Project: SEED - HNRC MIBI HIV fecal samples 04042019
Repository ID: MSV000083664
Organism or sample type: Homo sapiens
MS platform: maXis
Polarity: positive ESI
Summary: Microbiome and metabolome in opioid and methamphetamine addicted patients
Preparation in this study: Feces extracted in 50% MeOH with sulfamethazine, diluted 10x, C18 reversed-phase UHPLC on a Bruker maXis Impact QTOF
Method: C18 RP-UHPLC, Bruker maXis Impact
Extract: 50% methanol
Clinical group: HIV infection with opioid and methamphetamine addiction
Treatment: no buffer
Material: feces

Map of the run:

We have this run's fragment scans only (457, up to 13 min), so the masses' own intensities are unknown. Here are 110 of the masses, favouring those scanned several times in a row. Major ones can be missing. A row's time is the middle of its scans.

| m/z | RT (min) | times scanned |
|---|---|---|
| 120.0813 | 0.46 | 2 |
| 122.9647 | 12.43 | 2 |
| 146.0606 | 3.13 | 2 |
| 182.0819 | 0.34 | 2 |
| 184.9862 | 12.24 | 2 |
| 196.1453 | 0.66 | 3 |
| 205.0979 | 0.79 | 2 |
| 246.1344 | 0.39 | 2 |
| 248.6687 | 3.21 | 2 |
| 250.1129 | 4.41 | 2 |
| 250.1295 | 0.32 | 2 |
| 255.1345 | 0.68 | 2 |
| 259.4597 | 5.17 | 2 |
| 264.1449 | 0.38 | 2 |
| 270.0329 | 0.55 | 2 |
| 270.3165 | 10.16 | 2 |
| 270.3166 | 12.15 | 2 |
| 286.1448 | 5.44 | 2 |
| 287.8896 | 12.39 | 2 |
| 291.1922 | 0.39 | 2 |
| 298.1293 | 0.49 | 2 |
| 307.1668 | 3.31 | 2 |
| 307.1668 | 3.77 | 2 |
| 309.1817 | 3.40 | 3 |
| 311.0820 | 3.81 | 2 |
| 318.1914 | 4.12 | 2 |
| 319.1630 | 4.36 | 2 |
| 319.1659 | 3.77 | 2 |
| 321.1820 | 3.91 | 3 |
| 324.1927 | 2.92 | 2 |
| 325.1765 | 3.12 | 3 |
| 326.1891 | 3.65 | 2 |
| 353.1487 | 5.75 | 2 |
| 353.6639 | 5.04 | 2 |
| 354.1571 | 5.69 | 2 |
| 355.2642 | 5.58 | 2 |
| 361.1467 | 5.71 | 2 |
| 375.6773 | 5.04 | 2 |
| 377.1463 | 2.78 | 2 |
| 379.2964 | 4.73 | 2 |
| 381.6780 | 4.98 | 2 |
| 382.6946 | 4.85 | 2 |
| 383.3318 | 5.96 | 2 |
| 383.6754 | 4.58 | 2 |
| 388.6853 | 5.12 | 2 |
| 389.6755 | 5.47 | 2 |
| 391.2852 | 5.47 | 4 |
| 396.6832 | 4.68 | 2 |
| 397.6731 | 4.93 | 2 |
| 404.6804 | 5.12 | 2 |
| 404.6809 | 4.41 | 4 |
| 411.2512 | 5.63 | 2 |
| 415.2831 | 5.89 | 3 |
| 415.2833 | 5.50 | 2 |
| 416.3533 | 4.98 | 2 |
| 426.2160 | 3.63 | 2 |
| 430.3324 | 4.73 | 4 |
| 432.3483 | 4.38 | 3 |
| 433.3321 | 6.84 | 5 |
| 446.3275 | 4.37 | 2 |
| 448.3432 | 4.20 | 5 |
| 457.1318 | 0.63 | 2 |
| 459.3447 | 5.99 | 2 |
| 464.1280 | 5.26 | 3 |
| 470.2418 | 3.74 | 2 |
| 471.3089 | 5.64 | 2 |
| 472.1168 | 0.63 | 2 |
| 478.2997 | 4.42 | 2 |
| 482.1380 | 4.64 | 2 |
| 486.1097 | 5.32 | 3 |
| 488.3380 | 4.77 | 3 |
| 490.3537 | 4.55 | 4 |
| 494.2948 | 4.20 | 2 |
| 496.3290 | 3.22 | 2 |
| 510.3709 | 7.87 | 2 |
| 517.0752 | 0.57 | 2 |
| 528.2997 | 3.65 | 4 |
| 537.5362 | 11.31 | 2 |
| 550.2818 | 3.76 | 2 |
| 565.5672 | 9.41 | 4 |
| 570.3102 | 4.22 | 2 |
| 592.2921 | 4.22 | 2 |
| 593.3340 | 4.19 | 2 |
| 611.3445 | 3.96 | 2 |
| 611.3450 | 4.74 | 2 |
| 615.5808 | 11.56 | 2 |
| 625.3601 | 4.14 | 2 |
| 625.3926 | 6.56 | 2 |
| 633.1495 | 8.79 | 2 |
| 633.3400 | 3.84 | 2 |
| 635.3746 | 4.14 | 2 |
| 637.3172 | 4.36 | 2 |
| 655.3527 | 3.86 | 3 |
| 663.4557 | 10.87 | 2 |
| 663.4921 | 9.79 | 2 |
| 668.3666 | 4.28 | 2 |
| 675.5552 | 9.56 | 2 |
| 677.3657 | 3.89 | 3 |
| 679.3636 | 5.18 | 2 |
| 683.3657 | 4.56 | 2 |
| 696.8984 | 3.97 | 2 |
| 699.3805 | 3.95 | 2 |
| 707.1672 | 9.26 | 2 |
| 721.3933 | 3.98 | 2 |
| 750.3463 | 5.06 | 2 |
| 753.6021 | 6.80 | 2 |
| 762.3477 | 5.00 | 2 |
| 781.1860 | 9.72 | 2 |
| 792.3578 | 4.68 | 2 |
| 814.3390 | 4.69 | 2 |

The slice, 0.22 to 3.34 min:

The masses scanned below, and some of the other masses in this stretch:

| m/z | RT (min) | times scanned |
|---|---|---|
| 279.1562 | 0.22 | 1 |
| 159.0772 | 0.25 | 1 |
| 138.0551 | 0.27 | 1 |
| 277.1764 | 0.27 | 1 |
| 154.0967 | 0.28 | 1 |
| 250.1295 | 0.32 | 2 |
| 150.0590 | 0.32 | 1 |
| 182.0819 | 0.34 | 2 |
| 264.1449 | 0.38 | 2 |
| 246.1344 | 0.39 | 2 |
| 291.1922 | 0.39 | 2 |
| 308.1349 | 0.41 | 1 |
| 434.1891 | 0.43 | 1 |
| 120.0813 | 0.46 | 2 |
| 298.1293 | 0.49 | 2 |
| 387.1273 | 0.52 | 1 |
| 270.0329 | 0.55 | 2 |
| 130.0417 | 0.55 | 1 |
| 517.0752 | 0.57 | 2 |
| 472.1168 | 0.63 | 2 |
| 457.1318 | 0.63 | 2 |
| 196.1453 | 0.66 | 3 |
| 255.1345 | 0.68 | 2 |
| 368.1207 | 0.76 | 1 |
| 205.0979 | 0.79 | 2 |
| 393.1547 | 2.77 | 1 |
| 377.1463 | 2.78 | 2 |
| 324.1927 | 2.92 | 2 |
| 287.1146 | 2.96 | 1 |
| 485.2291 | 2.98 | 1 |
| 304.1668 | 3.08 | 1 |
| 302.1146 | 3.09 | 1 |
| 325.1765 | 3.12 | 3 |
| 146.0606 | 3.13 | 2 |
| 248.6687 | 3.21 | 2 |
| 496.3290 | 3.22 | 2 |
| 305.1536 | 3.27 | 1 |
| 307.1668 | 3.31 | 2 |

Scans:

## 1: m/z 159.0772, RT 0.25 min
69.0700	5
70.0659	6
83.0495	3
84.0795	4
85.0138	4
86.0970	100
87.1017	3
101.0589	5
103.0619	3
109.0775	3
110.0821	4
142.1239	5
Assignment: Fragments with one fitting formula: 70.0659 C4H8N+, 69.0700 C5H9+.

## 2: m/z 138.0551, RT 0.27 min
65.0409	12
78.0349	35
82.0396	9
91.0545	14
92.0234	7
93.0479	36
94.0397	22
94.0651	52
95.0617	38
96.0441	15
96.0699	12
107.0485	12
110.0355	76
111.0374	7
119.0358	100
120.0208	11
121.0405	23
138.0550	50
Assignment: Tentative composition C7H8NO2+. This scan alone may not settle the call.

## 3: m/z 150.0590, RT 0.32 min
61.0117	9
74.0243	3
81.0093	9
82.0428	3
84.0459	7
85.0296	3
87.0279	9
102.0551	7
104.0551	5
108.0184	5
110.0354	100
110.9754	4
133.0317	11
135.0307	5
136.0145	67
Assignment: Tentative composition C5H12NO2S+. Some main peaks are unassigned, so the spectrum may be mixed.

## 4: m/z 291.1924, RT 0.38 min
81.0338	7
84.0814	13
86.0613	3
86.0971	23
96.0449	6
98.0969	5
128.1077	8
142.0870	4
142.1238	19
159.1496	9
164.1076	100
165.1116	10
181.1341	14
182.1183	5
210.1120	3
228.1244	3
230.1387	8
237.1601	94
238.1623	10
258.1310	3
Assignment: Tentative composition C13H27N2O5+.
Structure candidates for C13H26N2O5 [M+H]+, most likely first: CCC(=O)NCCCCCNCC(=O)C(O)C(O)CO (in silico), p=0.13; something else, p=0.87
Annotated peaks: 237.1601 C13H21N2O2+; 230.1387 C11H20NO4+; 182.1183 C10H16NO2+; 181.1341 C10H17N2O+; 164.1076 C10H14NO+; 159.1496 C8H19N2O+; 142.1238 C8H16NO+; 128.1077 C7H14NO+; 98.0969 C6H12N+; 96.0449 C5H6NO+; 86.0971 C5H12N+; 84.0814 C5H10N+; 81.0338 C5H5O+

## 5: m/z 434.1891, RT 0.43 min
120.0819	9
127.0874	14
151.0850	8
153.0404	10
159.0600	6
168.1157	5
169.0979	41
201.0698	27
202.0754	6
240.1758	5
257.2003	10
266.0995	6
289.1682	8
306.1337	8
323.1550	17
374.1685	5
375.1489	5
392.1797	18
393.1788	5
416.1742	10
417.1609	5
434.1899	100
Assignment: Ion C17H32N5O4S2+, likely [M+H]+ of C17H31N5O4S2; structure open.
Annotated peaks: 434.1899 C17H32N5O4S2+ precursor; 392.1797 C15H30N5O3S2+; 374.1685 C15H28N5O2S2+; 323.1550 C15H23N4O2S+; 289.1682 C15H21N4O2+; 266.0995 C9H20N3O2S2+; 169.0979 C8H13N2O2+; 159.0600 C6H11N2OS+; 127.0874 C6H11N2O+; 120.0819 C8H10N+

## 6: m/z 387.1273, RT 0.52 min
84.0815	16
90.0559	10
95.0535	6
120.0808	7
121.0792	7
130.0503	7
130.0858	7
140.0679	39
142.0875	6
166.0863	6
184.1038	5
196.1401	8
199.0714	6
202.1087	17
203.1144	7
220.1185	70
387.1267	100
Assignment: Fragments with one fitting formula: 142.0875 C7H12NO2+, 130.0503 C5H8NO3+, 120.0808 C8H10N+, 90.0559 C3H8NO2+, 84.0815 C5H10N+. Commonly read as 84.0815 (lysine or pipecolate immonium), though other structures fit.

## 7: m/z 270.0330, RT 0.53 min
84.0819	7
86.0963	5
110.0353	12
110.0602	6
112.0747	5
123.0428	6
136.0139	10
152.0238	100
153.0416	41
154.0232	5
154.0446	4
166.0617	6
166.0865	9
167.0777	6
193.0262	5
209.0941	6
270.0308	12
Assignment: [M+Na]+ of C8H10FN3O3S, probably Emtricitabine, Nc1nc(=O)n(C2CSC(CO)O2)cc1F.
Structure candidates for C8H10FN3O3S [M+Na]+, most likely first: Emtricitabine, Nc1nc(=O)n(C2CSC(CO)O2)cc1F, p=0.71; something else, p=0.29
Annotated peaks: 270.0308 C8H10FN3NaO3S+ precursor; 166.0617 C7H8N3O2+; 154.0232 C3H5N3NaO3+; 152.0238 C4H4FN3NaO+; 123.0428 C5H8NaO2+; 110.0602 C6H8NO+; 110.0353 C4H4N3O+; 84.0819 C5H10N+

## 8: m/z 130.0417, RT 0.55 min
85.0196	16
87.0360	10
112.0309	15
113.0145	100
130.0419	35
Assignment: [M+H]+ of C4H4FN3O, probably 5-Fluorocytosine, Nc1[nH]c(=O)ncc1F. Likely class: Diazines.
Structure candidates for C4H4FN3O [M+H]+, most likely first: 5-Fluorocytosine, Nc1[nH]c(=O)ncc1F, p=0.74; something else, p=0.26
Annotated peaks: 130.0419 C4H5FN3O+ precursor; 113.0145 C4H2FN2O+; 112.0309 C4H3FN3+; 87.0360 C3H4FN2+; 85.0196 C3H2FN2+

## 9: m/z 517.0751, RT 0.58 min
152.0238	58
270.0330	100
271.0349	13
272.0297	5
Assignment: Comes out with scan 7, and together they fit one molecule, C8H10FN3O3S, as [M+Na]+ there and [2M+Na]+ here. The ion is then C16H20F2N6NaO6S2+.

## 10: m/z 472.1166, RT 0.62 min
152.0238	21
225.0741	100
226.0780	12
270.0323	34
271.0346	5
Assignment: Formula candidates: C20H23N3NaO7S+ 0.18.

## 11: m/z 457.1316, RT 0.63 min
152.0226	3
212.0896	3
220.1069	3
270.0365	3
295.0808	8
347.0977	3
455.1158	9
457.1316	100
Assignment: Ion C18H26NaO12+, likely [M+Na]+ of C18H26O12; structure open. This scan alone may not settle the call.
Annotated peaks: 457.1316 C18H26NaO12+ precursor; 295.0808 C12H16NaO7+; 270.0365 C9H11NaO8+•

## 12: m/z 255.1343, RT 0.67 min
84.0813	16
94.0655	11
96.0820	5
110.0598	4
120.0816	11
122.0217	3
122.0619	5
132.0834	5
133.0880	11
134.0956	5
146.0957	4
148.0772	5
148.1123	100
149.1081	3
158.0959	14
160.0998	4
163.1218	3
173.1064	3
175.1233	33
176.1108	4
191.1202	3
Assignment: Ion C12H19N2O4+, likely [M+H]+ of C12H18N2O4; structure open.
Annotated peaks: 175.1233 C11H15N2+; 148.1123 C10H14N+; 148.0772 C9H10NO+; 120.0816 C8H10N+; 96.0820 C6H10N+; 94.0655 C6H8N+; 84.0813 C5H10N+

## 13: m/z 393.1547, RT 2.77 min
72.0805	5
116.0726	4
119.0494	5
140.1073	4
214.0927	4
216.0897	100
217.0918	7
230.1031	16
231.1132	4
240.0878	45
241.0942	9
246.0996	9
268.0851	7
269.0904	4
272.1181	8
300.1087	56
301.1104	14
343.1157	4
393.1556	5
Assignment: Tentatively COC(=O)NC(C(=O)OC)C(O)Cc1c(C)nc2n(C)c3nc[nH]c3c(=O)n12 (C16H20N6O6, [M+H]+). Likely class: Carboxylic acids and derivatives.
Structure candidates for C16H20N6O6 [M+H]+, most likely first: COC(=O)NC(C(=O)OC)C(O)Cc1c(C)nc2n(C)c3nc[nH]c3c(=O)n12, p=0.65; COC(=O)NC(CC(O)c1c(C)nc2n(C)c3nc[nH]c3c(=O)n12)C(=O)OC (in silico), p=0.03; something else, p=0.32
Annotated peaks: 393.1556 C16H21N6O6+ precursor; 343.1157 C15H15N6O4+; 300.1087 C14H14N5O3+; 246.0996 C11H12N5O2+; 231.1132 C13H15N2O2+; 230.1031 C10H16NO5+; 216.0897 C10H10N5O+; 140.1073 C8H14NO+; 119.0494 C8H7O+; 72.0805 C4H10N+

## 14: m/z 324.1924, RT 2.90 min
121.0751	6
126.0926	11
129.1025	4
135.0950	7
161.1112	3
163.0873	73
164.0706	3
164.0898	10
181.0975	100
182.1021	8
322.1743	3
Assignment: Tentative composition C16H26N3O4+. This scan alone may not settle the call.
Annotated peaks: 181.0975 C9H13N2O2+; 163.0873 C9H11N2O+; 126.0926 C7H12NO+

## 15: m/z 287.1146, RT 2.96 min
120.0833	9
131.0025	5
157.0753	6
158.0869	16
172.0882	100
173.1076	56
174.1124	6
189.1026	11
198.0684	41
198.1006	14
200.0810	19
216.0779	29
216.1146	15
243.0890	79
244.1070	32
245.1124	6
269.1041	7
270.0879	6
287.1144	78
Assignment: [M+H]+ of C14H14N4O3, probably 10-(2-hydroxyethyl)-7,8-dimethylbenzo[g]pteridine-2,4-dione, Cc1cc2nc3c(=O)[nH]c(=O)nc-3n(CCO)c2cc1C. Likely class: Pteridines and derivatives.
Structure candidates for C14H14N4O3 [M+H]+, most likely first: 10-(2-hydroxyethyl)-7,8-dimethylbenzo[g]pteridine-2,4-dione, Cc1cc2nc3c(=O)[nH]c(=O)nc-3n(CCO)c2cc1C, p=0.77; something else, p=0.23
Annotated peaks: 287.1144 C14H15N4O3+ precursor; 270.0879 C14H12N3O3+; 269.1041 C14H13N4O2+; 243.0890 C12H11N4O2+; 216.1146 C12H14N3O+; 216.0779 C11H10N3O2+; 189.1026 C11H13N2O+; 173.1076 C11H13N2+; 172.0882 C10H10N3+

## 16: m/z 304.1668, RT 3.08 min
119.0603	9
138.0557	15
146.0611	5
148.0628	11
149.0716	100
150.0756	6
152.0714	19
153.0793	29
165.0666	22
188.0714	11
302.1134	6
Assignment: [M+H]+ of C16H21N3O3; a weak lead is Val-trp, CC(C)C(N)C(=O)NC(Cc1c[nH]c2ccccc12)C(=O)O or something close to it. Likely class: Carboxylic acids and derivatives. This scan alone may not settle the call.
Annotated peaks: 188.0714 C11H10NO2+; 165.0666 C8H9N2O2+; 153.0793 C8H11NO2+•; 152.0714 C8H10NO2+; 149.0716 C8H9N2O+; 148.0628 C8H8N2O+•; 146.0611 C9H8NO+; 138.0557 C7H8NO2+; 119.0603 C7H7N2+

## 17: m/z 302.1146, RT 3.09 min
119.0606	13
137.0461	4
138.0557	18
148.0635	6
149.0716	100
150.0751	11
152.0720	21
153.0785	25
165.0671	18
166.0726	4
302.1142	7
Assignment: Tentatively Cc1ncc(CO)c(C=NNc2ccc(C(=O)O)cc2)c1O (C15H15N3O4, [M+H]+).
Structure candidates for C15H15N3O4 [M+H]+, most likely first: Cc1ncc(CO)c(C=NNc2ccc(C(=O)O)cc2)c1O, p=0.54; Cc1ncc(CO)c(C=NN=Cc2ccc(O)c(O)c2)c1O, p=0.06; Cc1ncc(CO)c(C=NNC(=O)c2ccc(O)cc2)c1O, p=0.04; Cc1ncc(CO)c(C=NNc2cccc(C(=O)O)c2)c1O, p=0.03; something else, p=0.33
Annotated peaks: 302.1142 C15H16N3O4+ precursor; 165.0671 C8H9N2O2+; 153.0785 C8H11NO2+•; 152.0720 C8H10NO2+; 149.0716 C8H9N2O+; 138.0557 C7H8NO2+; 119.0606 C7H7N2+

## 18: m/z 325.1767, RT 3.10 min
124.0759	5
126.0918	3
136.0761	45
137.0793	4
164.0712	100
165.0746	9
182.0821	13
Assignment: Tentative composition C16H25N2O5+. The call may need more than this one scan.
Annotated peaks: 182.0821 C9H12NO3+; 164.0712 C9H10NO2+; 136.0761 C8H10NO+; 124.0759 C7H10NO+

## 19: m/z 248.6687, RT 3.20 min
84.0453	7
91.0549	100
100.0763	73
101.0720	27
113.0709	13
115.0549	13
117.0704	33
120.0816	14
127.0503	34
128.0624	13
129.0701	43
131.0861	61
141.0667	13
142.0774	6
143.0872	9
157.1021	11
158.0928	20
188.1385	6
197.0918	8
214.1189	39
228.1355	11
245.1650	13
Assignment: Unassigned.

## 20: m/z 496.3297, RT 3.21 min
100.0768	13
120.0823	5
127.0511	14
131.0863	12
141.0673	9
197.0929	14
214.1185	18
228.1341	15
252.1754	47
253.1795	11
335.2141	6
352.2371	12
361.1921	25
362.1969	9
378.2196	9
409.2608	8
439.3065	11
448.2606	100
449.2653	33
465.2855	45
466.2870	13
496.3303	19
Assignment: Tentative composition C28H42N5O3+. Likely class: Carboxylic acids and derivatives.
Annotated peaks: 496.3303 C28H42N5O3+ precursor; 465.2855 C27H37N4O3+; 439.3065 C26H39N4O2+; 409.2608 C24H33N4O2+; 378.2196 C23H28N3O2+; 352.2371 C17H30N5O3+; 335.2141 C22H27N2O+; 252.1754 C18H22N+; 228.1341 C10H18N3O3+; 214.1185 C9H16N3O3+; 197.0929 C9H13N2O3+; 141.0673 C6H9N2O2+; 131.0863 C10H11+; 127.0511 C5H7N2O2+; 100.0768 C5H10NO+

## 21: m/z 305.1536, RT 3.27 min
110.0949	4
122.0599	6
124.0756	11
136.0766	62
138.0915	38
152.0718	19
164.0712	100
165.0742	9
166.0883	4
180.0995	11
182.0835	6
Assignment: Formula candidates: C13H25N2O4S+ 0.54. The first would be C13H24N2O4S as [M+H]+. Under C13H25N2O4S+: fragment formulas: 164.0712 C9H10NO2+, 152.0718 C8H10NO2+, 138.0915 C8H12NO+, 136.0766 C8H10NO+, 124.0756 C7H10NO+, 122.0599 C7H8NO+.

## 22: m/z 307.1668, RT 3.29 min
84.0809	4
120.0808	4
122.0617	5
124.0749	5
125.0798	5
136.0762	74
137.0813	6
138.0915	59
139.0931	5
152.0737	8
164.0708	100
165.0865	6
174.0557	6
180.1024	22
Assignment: Ion formula C16H23N2O4+; adduct and structure open. This scan alone may not settle the call.
Annotated peaks: 180.1024 C10H14NO2+; 174.0557 C10H8NO2+; 164.0708 C9H10NO2+; 138.0915 C8H12NO+; 136.0762 C8H10NO+; 120.0808 C8H10N+; 84.0809 C5H10N+

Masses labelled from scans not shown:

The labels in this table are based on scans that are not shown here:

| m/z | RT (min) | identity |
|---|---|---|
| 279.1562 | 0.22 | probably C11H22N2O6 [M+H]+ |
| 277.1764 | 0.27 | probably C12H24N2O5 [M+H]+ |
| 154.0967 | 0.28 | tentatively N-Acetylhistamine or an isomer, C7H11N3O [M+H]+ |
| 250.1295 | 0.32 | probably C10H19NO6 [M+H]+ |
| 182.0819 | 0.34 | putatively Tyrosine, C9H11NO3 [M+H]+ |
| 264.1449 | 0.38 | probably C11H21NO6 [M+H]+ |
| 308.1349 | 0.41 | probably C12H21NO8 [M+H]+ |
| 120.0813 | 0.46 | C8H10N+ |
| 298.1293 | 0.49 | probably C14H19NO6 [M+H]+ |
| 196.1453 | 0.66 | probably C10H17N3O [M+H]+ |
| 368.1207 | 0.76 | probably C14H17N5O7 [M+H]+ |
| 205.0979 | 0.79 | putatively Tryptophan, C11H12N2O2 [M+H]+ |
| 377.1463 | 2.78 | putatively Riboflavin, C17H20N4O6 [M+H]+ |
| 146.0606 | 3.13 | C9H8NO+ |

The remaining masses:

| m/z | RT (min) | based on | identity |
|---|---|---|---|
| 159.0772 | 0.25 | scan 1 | not assigned |
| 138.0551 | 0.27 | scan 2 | tentatively C7H8NO2+ |
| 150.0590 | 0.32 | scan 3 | tentatively C5H12NO2S+ (the spectrum may be mixed) |
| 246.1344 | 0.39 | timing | probably [M+H-H2O]+ of the molecule that gives 264.1449 (C11H21NO6) |
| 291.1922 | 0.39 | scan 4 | tentatively C13H27N2O5+ |
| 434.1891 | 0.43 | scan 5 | probably C17H31N5O4S2 [M+H]+ |
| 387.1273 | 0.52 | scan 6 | not assigned |
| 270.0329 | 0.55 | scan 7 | likely Emtricitabine, C8H10FN3O3S [M+Na]+ |
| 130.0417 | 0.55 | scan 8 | likely 5-Fluorocytosine, C4H4FN3O [M+H]+ |
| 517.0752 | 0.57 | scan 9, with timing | probably [2M+Na]+ of the molecule that gives 270.0329 (likely Emtricitabine) |
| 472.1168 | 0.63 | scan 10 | not assigned |
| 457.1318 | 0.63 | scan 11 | probably C18H26O12 [M+Na]+ |
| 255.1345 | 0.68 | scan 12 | probably C12H18N2O4 [M+H]+ |
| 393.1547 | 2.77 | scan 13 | tentatively COC(=O)NC(C(=O)OC)C(O)Cc1c(C)nc2n(C)c3nc[nH]c3c(=O)n12, C16H20N6O6 [M+H]+ |
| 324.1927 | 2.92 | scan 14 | tentatively C16H26N3O4+ |
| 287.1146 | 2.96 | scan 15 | likely 10-(2-hydroxyethyl)-7,8-dimethylbenzo[g]pteridine-2,4-dione, C14H14N4O3 [M+H]+ |
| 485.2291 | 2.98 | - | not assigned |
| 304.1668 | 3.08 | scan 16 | tentatively Val-trp or an isomer, C16H21N3O3 [M+H]+ |
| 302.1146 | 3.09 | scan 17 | tentatively Cc1ncc(CO)c(C=NNc2ccc(C(=O)O)cc2)c1O, C15H15N3O4 [M+H]+ |
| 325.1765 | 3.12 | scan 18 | tentatively C16H25N2O5+ |
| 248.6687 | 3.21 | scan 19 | not assigned |
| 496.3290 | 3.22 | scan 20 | tentatively C28H42N5O3+ |
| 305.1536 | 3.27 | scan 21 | not assigned |
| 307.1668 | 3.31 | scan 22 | probably C16H23N2O4+ |

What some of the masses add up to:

- At 0.38 min, 2 masses probably come from one molecule, C11H21NO6: 264.1449 [M+H]+ and 246.1344 [M+H-H2O]+.
- At 0.55 min, 2 masses probably come from one molecule, likely Emtricitabine (C8H10FN3O3S): 270.0329 [M+Na]+ and 517.0752 [2M+Na]+.